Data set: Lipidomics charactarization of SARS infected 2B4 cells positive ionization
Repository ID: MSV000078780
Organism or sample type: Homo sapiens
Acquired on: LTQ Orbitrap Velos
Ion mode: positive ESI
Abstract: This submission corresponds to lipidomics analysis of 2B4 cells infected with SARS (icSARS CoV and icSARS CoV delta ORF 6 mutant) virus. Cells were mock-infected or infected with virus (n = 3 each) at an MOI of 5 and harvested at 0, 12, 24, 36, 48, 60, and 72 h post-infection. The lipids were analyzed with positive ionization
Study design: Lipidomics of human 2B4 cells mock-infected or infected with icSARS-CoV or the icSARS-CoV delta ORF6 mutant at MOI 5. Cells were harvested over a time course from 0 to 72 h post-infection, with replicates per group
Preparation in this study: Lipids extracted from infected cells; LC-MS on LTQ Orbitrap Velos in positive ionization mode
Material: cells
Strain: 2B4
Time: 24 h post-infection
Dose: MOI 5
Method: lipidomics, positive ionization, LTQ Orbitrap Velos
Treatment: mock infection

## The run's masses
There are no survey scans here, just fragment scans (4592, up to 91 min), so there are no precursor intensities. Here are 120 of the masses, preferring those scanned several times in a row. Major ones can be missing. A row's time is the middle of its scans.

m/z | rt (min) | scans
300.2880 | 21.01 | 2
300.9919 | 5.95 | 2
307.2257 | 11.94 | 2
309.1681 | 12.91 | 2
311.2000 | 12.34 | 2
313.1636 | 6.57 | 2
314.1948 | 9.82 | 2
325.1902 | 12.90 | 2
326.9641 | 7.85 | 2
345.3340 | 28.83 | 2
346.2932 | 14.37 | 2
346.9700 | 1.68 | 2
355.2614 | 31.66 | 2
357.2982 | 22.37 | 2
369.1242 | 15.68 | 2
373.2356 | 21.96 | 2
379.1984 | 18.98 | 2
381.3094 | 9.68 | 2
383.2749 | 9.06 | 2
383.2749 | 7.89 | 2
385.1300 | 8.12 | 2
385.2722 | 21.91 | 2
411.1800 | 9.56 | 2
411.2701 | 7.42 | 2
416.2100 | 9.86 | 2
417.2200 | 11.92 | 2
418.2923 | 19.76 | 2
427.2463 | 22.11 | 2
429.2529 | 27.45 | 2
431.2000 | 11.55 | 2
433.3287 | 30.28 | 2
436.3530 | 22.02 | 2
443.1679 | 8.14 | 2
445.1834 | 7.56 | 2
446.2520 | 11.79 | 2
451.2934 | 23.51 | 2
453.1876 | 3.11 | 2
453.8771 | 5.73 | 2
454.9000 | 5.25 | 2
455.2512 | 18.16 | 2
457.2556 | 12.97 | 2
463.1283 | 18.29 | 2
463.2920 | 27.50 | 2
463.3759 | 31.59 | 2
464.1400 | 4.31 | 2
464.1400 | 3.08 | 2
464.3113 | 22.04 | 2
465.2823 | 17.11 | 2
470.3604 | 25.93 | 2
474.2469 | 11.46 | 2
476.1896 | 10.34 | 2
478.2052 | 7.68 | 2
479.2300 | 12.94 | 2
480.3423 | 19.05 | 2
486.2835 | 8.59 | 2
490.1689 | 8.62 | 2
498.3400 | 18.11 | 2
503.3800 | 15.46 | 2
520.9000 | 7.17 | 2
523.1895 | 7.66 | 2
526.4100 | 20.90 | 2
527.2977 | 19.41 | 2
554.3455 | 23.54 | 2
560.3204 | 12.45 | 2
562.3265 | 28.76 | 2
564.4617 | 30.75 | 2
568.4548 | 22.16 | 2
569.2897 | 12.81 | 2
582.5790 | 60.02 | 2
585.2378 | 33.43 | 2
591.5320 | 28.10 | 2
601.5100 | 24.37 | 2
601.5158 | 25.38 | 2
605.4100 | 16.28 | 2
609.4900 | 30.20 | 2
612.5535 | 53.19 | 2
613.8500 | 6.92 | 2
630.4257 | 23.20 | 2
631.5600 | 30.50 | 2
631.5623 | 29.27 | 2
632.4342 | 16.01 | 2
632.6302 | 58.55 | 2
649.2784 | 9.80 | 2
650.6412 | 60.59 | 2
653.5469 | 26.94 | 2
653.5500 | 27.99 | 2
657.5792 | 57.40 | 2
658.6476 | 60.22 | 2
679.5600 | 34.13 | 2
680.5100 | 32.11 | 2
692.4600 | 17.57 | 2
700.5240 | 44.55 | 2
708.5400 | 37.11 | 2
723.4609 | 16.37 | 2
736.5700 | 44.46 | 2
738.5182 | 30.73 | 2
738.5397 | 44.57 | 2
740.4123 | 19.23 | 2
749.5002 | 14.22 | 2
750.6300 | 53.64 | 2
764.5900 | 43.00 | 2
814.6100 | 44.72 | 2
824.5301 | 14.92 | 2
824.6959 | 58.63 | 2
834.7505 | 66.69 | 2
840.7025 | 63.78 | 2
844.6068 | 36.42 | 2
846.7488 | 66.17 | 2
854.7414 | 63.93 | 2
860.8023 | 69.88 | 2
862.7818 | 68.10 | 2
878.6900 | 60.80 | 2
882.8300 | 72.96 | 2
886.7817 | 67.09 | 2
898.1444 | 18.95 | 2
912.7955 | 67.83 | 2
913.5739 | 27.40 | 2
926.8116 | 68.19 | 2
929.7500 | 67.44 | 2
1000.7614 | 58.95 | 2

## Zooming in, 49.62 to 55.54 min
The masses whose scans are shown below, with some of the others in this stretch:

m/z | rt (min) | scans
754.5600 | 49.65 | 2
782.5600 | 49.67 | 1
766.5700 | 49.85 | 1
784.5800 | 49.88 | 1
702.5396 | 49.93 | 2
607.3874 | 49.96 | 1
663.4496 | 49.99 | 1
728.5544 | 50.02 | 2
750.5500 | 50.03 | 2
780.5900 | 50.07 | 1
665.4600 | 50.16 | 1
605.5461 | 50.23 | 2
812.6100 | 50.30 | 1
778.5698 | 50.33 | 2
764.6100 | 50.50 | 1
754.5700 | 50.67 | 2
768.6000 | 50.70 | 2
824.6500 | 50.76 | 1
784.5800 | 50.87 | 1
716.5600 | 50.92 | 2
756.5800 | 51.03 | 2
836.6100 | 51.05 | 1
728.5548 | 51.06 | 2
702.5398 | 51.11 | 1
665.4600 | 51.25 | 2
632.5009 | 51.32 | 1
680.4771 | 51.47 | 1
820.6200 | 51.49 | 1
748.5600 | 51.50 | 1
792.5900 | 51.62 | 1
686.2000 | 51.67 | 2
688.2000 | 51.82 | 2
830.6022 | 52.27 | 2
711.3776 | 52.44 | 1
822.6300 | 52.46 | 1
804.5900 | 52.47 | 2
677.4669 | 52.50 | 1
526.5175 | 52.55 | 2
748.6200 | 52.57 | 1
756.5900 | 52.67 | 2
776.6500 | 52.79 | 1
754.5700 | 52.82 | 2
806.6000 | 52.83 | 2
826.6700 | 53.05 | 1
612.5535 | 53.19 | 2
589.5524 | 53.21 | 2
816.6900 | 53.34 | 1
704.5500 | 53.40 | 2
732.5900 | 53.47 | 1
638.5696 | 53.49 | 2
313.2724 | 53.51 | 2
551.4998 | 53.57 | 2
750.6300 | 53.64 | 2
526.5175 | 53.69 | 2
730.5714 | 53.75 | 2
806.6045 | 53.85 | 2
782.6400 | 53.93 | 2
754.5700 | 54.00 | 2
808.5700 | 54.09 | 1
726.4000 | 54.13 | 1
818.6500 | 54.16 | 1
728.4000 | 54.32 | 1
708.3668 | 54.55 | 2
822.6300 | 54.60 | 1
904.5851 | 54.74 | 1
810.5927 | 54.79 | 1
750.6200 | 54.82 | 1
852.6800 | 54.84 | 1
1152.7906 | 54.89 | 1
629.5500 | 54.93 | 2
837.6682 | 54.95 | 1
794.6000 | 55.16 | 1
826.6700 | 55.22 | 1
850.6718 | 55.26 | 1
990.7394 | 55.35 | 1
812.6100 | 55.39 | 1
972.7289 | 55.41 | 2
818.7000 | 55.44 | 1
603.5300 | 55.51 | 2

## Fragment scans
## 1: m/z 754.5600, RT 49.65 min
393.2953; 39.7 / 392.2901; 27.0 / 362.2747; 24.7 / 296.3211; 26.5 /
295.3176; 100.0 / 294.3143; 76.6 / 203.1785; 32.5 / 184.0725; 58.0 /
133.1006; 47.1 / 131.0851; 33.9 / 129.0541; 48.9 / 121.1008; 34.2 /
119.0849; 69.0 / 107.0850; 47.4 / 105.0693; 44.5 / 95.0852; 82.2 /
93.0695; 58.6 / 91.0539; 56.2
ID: Fragments with one fitting formula: 133.1006 C10H13+, 131.0851 C10H11+, 129.0541 C6H9O3+, 121.1008 C9H13+, 119.0849 C9H11+, 107.0850 C8H11+, 105.0693 C8H9+, 95.0852 C7H11+, 93.0695 C7H9+, 91.0539 C7H7+. No formula scored well. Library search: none.

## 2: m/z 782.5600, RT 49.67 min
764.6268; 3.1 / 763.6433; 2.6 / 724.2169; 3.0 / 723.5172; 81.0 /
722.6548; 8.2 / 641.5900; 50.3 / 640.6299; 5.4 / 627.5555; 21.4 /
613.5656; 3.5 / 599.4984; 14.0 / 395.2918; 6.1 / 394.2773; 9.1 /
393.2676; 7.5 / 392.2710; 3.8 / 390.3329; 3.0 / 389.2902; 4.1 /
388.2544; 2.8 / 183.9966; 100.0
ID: A weak lead: PC 34:1, C42H82NO8P, [M+Na]+. This scan alone may not settle the call. Estimated probability 0.61.
Assigned peaks: 183.9966 = CH8NNaO6P+

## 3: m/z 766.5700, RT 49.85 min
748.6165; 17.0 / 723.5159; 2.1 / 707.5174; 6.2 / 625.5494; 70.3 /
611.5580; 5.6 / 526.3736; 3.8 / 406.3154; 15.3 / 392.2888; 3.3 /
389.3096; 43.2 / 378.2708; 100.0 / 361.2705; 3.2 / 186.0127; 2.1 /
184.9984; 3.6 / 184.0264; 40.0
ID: The ion is C44H81NO7P+. This scan alone may not settle the call.

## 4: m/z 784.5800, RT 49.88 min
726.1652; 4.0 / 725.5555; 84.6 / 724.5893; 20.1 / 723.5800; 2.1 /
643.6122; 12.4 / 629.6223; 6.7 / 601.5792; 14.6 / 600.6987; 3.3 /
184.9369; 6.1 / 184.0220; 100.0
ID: Ion formula probably C44H83NO8P+. This scan alone may not settle the call.

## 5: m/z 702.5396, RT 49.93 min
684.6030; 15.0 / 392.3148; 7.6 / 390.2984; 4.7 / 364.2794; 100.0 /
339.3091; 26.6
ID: Ion formula probably C39H77NO7P+. This scan alone may not settle the call.

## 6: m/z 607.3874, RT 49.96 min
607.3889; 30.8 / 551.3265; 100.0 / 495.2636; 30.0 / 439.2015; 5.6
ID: Ion formula probably C38H56O4P+. This scan alone may not settle the call. Estimated probability 0.71.
Assigned peaks: 439.2015 = C26H32O4P+ (loss of C12H24); 495.2636 = C30H40O4P+ (loss of C8H16); 551.3265 = C34H48O4P+ (loss of C4H8); 607.3889 = C38H56O4P+ precursor

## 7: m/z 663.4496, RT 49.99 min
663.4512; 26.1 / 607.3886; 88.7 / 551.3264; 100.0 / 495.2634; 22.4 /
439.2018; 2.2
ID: Tentatively Tris(2,4-di-tert-butylphenyl)phosphate, CC(C)(C)c1ccc(OP(=O)(Oc2ccc(C(C)(C)C)cc2C(C)(C)C)Oc2ccc(C(C)(C)C)cc2C(C)(C)C)c(C(C)(C)C)c1 (C42H63O4P, [M+H]+). Estimated probability 0.50. Likely class: Organic phosphoric acids and derivatives.
Chance of each structure for C42H63O4P [M+H]+: Tris(2,4-di-tert-butylphenyl)phosphate, CC(C)(C)c1ccc(OP(=O)(Oc2ccc(C(C)(C)C)cc2C(C)(C)C)Oc2ccc(C(C)(C)C)cc2C(C)(C)C)c(C(C)(C)C)c1, p=50%; other, p=50%
Assigned peaks: 495.2634 = C30H40O4P+ (loss of C12H24); 551.3264 = C34H48O4P+ (loss of C8H16); 607.3886 = C38H56O4P+ (loss of C4H8); 663.4512 = C42H64O4P+ precursor

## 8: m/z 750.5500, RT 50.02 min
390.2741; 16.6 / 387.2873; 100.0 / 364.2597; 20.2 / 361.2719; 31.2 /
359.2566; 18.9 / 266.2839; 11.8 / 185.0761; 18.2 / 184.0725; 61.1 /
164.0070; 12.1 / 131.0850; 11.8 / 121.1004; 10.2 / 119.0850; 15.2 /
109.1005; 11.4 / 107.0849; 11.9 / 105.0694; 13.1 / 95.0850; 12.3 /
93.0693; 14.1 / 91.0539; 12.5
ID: Fragments with one fitting formula: 131.0850 C10H11+, 121.1004 C9H13+, 119.0850 C9H11+, 109.1005 C8H13+, 107.0849 C8H11+, 105.0694 C8H9+, 95.0850 C7H11+, 93.0693 C7H9+, 91.0539 C7H7+. No formula scored well. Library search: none.

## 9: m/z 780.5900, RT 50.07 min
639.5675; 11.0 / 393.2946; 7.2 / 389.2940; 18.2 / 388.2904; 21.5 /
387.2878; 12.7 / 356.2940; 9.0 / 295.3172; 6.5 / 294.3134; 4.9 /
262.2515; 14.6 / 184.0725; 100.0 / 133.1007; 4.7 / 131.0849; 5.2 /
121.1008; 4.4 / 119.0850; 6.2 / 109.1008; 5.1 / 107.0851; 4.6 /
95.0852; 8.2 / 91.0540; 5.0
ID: Ion formula probably C45H83NO7P+. Estimated probability 0.86. Likely class: Glycerophospholipids.
Assigned peaks: 91.0540 = C7H7+; 95.0852 = C7H11+; 107.0851 = C8H11+; 109.1008 = C8H13+; 119.0850 = C9H11+; 121.1008 = C9H13+; 131.0849 = C10H11+; 133.1007 = C10H13+; 184.0725 = C5H15NO4P+; 262.2515 = C18H32N+; 294.3134 = C20H40N+; 356.2940 = C24H38NO+; 387.2878 = C25H39O3+; 639.5675 = C43H75O3+ (loss of C2H8NO4P)

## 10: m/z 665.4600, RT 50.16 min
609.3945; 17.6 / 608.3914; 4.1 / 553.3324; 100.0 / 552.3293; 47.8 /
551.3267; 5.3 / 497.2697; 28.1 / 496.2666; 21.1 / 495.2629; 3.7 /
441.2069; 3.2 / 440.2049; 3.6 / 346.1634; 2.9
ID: Tentative formulas, best first: C38H65O9+ 0.38. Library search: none.

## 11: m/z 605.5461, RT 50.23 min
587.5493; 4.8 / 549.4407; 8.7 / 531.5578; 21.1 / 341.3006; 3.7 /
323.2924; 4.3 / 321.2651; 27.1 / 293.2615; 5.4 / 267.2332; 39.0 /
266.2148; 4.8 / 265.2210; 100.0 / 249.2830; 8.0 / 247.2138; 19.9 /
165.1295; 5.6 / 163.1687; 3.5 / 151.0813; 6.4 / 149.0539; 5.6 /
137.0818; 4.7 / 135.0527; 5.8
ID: Ion formula probably C39H73O4+. This scan alone may not settle the call.

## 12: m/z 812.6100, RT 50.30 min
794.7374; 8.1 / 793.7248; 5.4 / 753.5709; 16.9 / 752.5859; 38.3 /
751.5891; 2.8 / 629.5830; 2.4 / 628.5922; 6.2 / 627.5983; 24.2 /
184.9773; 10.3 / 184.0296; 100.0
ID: Probably PC 38:3, C46H86NO8P, as [M+H]+. Estimated probability 0.80.

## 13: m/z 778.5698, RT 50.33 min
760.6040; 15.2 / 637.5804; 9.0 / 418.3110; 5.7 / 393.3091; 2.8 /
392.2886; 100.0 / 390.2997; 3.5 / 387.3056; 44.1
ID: The ion is C45H81NO7P+. This scan alone may not settle the call.

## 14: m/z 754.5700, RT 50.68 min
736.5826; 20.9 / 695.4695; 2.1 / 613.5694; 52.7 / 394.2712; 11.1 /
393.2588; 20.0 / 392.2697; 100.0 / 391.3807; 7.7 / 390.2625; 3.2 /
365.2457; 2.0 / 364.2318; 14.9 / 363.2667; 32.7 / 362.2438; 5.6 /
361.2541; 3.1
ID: The ion is C43H81NO7P+. Estimated probability 0.96. Likely class: Glycerophospholipids. This scan alone may not settle the call.
Assigned peaks: 362.2438 = C18H37NO4P+; 363.2667 = C26H35O+

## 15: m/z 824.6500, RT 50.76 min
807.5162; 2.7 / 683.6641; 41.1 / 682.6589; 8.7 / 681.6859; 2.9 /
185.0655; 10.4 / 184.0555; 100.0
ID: Ion formula probably C48H91NO7P+. This scan alone may not settle the call. Some main peaks are unassigned, so the spectrum may be mixed.

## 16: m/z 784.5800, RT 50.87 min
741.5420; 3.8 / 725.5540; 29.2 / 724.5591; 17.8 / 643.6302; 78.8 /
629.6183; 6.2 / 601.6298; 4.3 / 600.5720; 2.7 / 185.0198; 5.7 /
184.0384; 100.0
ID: Ion formula probably C44H83NO8P+. Estimated probability 0.60.
Assigned peaks: 184.0384 = C11H6NO2+; 185.0198 = C4H10O6P+; 629.6183 = C43H81O2+ (loss of CH2NO6P); 724.5591 = C42H79NO6P+ (loss of C2H4O2)

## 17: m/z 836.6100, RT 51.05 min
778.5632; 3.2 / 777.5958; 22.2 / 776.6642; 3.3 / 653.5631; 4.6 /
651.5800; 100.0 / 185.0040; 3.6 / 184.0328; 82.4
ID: A weak lead: PC 38:2, C46H88NO8P, [M+Na]+. This ion alone may not settle the call. Estimated probability 0.51.

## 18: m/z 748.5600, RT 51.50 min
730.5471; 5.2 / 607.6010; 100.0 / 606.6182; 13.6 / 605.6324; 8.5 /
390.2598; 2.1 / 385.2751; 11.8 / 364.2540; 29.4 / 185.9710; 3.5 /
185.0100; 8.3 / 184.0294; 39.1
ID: Ion formula probably C44H79NO6P+. This ion alone may not settle the call.

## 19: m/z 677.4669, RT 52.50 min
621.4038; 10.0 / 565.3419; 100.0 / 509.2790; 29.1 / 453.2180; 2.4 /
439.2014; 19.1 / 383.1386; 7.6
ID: Ion formula probably C43H66O4P+. Estimated probability 0.52.
Assigned peaks: 383.1386 = C22H24O4P+; 439.2014 = C26H32O4P+; 509.2790 = C31H42O4P+ (loss of C12H24); 565.3419 = C35H50O4P+ (loss of C8H16); 621.4038 = C39H58O4P+ (loss of C4H8)

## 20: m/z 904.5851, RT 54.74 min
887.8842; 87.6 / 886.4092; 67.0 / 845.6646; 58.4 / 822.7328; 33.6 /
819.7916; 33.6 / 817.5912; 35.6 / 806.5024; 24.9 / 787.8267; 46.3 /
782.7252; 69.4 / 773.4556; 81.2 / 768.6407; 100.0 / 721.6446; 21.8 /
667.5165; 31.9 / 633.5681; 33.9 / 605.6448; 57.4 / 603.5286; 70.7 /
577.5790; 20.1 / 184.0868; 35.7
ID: Ion formula probably C47H87NO13P+. This scan alone may not settle the call.

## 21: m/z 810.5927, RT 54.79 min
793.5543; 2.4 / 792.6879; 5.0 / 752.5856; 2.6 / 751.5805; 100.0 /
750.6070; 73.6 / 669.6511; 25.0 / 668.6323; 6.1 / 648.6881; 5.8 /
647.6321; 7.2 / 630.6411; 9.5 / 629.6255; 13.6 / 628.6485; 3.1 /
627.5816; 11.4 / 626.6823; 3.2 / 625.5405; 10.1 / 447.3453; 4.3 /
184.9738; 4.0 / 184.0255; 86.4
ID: Ion formula probably C46H85NO8P+. This scan alone may not settle the call.

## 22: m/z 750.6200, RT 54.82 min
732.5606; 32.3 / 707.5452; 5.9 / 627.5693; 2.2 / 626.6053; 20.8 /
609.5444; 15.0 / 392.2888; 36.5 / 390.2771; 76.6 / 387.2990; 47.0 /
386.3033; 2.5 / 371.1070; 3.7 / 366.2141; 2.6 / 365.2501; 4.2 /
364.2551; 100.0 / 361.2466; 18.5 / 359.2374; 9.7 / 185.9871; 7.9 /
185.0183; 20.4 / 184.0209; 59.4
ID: Ion formula probably C45H84NO7+.

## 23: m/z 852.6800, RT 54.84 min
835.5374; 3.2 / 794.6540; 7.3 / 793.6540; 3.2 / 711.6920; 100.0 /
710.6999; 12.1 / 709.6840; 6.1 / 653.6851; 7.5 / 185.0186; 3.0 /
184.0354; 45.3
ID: Ion C50H95NO7P+, likely [M+H]+ of C50H94NO7P; structure open. Estimated probability 0.84. Likely class: Glycerophospholipids.
Assigned peaks: 184.0354 = C4H11NO5P+; 709.6840 = C49H89O2+ (loss of CH6NO5P); 710.6999 = C45H92NO4+ (loss of C5H3O3P)

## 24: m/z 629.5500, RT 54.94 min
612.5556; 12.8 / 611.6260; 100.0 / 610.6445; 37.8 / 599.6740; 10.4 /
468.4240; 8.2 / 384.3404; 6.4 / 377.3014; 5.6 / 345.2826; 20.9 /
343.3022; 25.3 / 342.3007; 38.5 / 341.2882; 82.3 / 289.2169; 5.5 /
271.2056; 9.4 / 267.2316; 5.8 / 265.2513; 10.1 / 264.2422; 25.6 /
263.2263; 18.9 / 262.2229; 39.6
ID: Ion formula probably C41H73O4+. This scan alone may not settle the call. Some main peaks are unassigned, so the spectrum may be mixed.

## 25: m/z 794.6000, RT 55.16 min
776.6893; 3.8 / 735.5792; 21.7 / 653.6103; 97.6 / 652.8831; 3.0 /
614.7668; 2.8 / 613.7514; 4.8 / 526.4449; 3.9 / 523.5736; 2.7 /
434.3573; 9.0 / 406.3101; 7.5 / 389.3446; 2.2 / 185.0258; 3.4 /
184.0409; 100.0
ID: Ion formula probably C46H85NO7P+. This scan alone may not settle the call.

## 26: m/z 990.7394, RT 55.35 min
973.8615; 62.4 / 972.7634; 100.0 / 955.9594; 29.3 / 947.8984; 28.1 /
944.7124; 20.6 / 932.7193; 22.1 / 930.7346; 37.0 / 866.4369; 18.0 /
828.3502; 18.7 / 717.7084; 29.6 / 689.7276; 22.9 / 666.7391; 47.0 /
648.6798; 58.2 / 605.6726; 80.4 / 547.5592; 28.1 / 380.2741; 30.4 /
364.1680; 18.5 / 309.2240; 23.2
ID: Ion formula probably C54H104NO14+. This ion alone may not settle the call.

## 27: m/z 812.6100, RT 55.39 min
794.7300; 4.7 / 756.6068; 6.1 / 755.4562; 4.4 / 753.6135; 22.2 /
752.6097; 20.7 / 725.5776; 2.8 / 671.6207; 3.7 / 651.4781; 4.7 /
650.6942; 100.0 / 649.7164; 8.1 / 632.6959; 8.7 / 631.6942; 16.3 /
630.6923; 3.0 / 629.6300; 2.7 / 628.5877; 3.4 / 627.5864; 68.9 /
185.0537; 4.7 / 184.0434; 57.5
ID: Ion formula probably C44H88NNaO8P+. Estimated probability 0.62. Likely class: Glycerophospholipids.
Assigned peaks: 753.6135 = C43H87NaO6P+ (loss of CHNO2)

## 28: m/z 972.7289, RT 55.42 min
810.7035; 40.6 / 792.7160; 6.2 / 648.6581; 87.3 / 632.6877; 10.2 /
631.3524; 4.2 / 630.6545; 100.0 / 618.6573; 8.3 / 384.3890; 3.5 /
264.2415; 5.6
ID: Ion C54H102NO13+, likely [M+H]+ of C54H101NO13; structure open. Estimated probability 0.92. Likely class: Sphingolipids. This scan alone may not settle the call.
Assigned peaks: 630.6545 = C43H84NO+; 810.7035 = C53H94O5+•

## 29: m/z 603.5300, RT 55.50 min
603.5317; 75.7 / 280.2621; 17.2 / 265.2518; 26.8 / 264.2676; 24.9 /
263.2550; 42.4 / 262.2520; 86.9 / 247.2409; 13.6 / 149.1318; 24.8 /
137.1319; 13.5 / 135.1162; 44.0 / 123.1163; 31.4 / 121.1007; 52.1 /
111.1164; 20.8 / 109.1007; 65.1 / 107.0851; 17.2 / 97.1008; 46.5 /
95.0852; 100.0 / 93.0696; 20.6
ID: Fragments with one fitting formula: 149.1318 C11H17+, 137.1319 C10H17+, 135.1162 C10H15+, 123.1163 C9H15+, 121.1007 C9H13+, 111.1164 C8H15+, 109.1007 C8H13+, 107.0851 C8H11+, 97.1008 C7H13+, 95.0852 C7H11+, 93.0696 C7H9+. No formula scored well. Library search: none.

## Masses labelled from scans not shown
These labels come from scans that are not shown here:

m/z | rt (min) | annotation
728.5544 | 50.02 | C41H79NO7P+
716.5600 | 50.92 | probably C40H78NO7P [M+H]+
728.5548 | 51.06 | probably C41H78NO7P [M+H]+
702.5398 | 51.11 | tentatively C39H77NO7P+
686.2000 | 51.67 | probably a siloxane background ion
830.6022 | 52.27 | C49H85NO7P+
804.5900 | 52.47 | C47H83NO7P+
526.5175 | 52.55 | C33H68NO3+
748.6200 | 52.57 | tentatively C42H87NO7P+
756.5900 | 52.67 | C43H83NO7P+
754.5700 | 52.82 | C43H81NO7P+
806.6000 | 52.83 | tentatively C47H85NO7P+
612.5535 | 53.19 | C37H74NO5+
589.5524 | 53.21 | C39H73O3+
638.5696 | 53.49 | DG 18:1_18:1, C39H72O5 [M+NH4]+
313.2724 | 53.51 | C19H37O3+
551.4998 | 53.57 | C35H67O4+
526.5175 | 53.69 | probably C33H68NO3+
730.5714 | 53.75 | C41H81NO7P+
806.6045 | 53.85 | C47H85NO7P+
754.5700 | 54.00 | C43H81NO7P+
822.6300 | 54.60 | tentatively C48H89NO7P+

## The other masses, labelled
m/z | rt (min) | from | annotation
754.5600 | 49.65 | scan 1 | no label
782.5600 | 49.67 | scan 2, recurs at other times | tentatively PC 34:1, C42H82NO8P [M+Na]+ (perhaps background, or a peak's tail)
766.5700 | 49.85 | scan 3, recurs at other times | probably C44H81NO7P+ (perhaps background, or a peak's tail)
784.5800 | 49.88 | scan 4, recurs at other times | tentatively C44H83NO8P+ (perhaps background, or a peak's tail)
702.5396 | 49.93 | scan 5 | tentatively C39H77NO7P+
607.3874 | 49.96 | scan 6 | tentatively C38H56O4P+
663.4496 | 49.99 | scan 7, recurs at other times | tentatively Tris(2,4-di-tert-butylphenyl)phosphate, C42H63O4P [M+H]+, usually a lab contaminant (perhaps background, or a peak's tail)
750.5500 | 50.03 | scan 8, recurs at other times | no label (perhaps background, or a peak's tail)
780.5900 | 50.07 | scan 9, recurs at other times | tentatively C45H83NO7P+ (perhaps background, or a peak's tail)
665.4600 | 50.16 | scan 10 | no label
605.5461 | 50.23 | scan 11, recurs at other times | tentatively C39H73O4+ (perhaps background, or a peak's tail)
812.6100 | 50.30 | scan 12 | likely PC 38:3, C46H86NO8P [M+H]+
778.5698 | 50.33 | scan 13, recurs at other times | probably C45H81NO7P+ (perhaps background, or a peak's tail)
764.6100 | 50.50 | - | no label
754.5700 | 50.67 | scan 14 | probably C43H81NO7P+
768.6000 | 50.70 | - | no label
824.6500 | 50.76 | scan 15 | tentatively C48H91NO7P+ (the spectrum may be mixed)
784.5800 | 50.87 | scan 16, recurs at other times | tentatively C44H83NO8P+ (perhaps background, or a peak's tail)
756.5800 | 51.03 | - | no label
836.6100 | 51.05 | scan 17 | tentatively PC 38:2, C46H88NO8P [M+Na]+
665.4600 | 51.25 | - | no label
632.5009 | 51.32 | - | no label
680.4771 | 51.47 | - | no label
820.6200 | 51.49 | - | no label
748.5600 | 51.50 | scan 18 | tentatively C44H79NO6P+
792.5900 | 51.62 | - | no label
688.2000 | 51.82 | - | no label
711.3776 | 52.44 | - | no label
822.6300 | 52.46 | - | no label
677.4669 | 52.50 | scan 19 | tentatively C43H66O4P+
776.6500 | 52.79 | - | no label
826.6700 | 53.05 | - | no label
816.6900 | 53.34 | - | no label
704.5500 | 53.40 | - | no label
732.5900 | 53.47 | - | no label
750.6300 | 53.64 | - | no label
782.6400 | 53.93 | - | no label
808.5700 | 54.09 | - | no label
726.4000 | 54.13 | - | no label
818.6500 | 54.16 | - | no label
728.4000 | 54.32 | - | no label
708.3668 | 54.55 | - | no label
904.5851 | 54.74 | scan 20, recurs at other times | tentatively C47H87NO13P+ (perhaps background, or a peak's tail)
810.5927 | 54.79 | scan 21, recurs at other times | tentatively C46H85NO8P+ (perhaps background, or a peak's tail)
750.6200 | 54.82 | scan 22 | tentatively C45H84NO7+
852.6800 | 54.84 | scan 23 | probably C50H94NO7P [M+H]+
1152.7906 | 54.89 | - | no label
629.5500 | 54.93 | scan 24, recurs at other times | tentatively C41H73O4+ (the spectrum may be mixed) (perhaps background, or a peak's tail)
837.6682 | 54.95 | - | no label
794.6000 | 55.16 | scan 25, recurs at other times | tentatively C46H85NO7P+ (perhaps background, or a peak's tail)
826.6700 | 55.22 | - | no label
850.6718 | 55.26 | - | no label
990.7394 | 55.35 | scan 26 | tentatively C54H104NO14+
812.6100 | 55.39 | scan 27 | tentatively C44H88NNaO8P+
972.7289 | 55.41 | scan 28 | probably C54H101NO13 [M+H]+
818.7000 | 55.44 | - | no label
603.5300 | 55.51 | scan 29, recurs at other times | no label (perhaps background, or a peak's tail)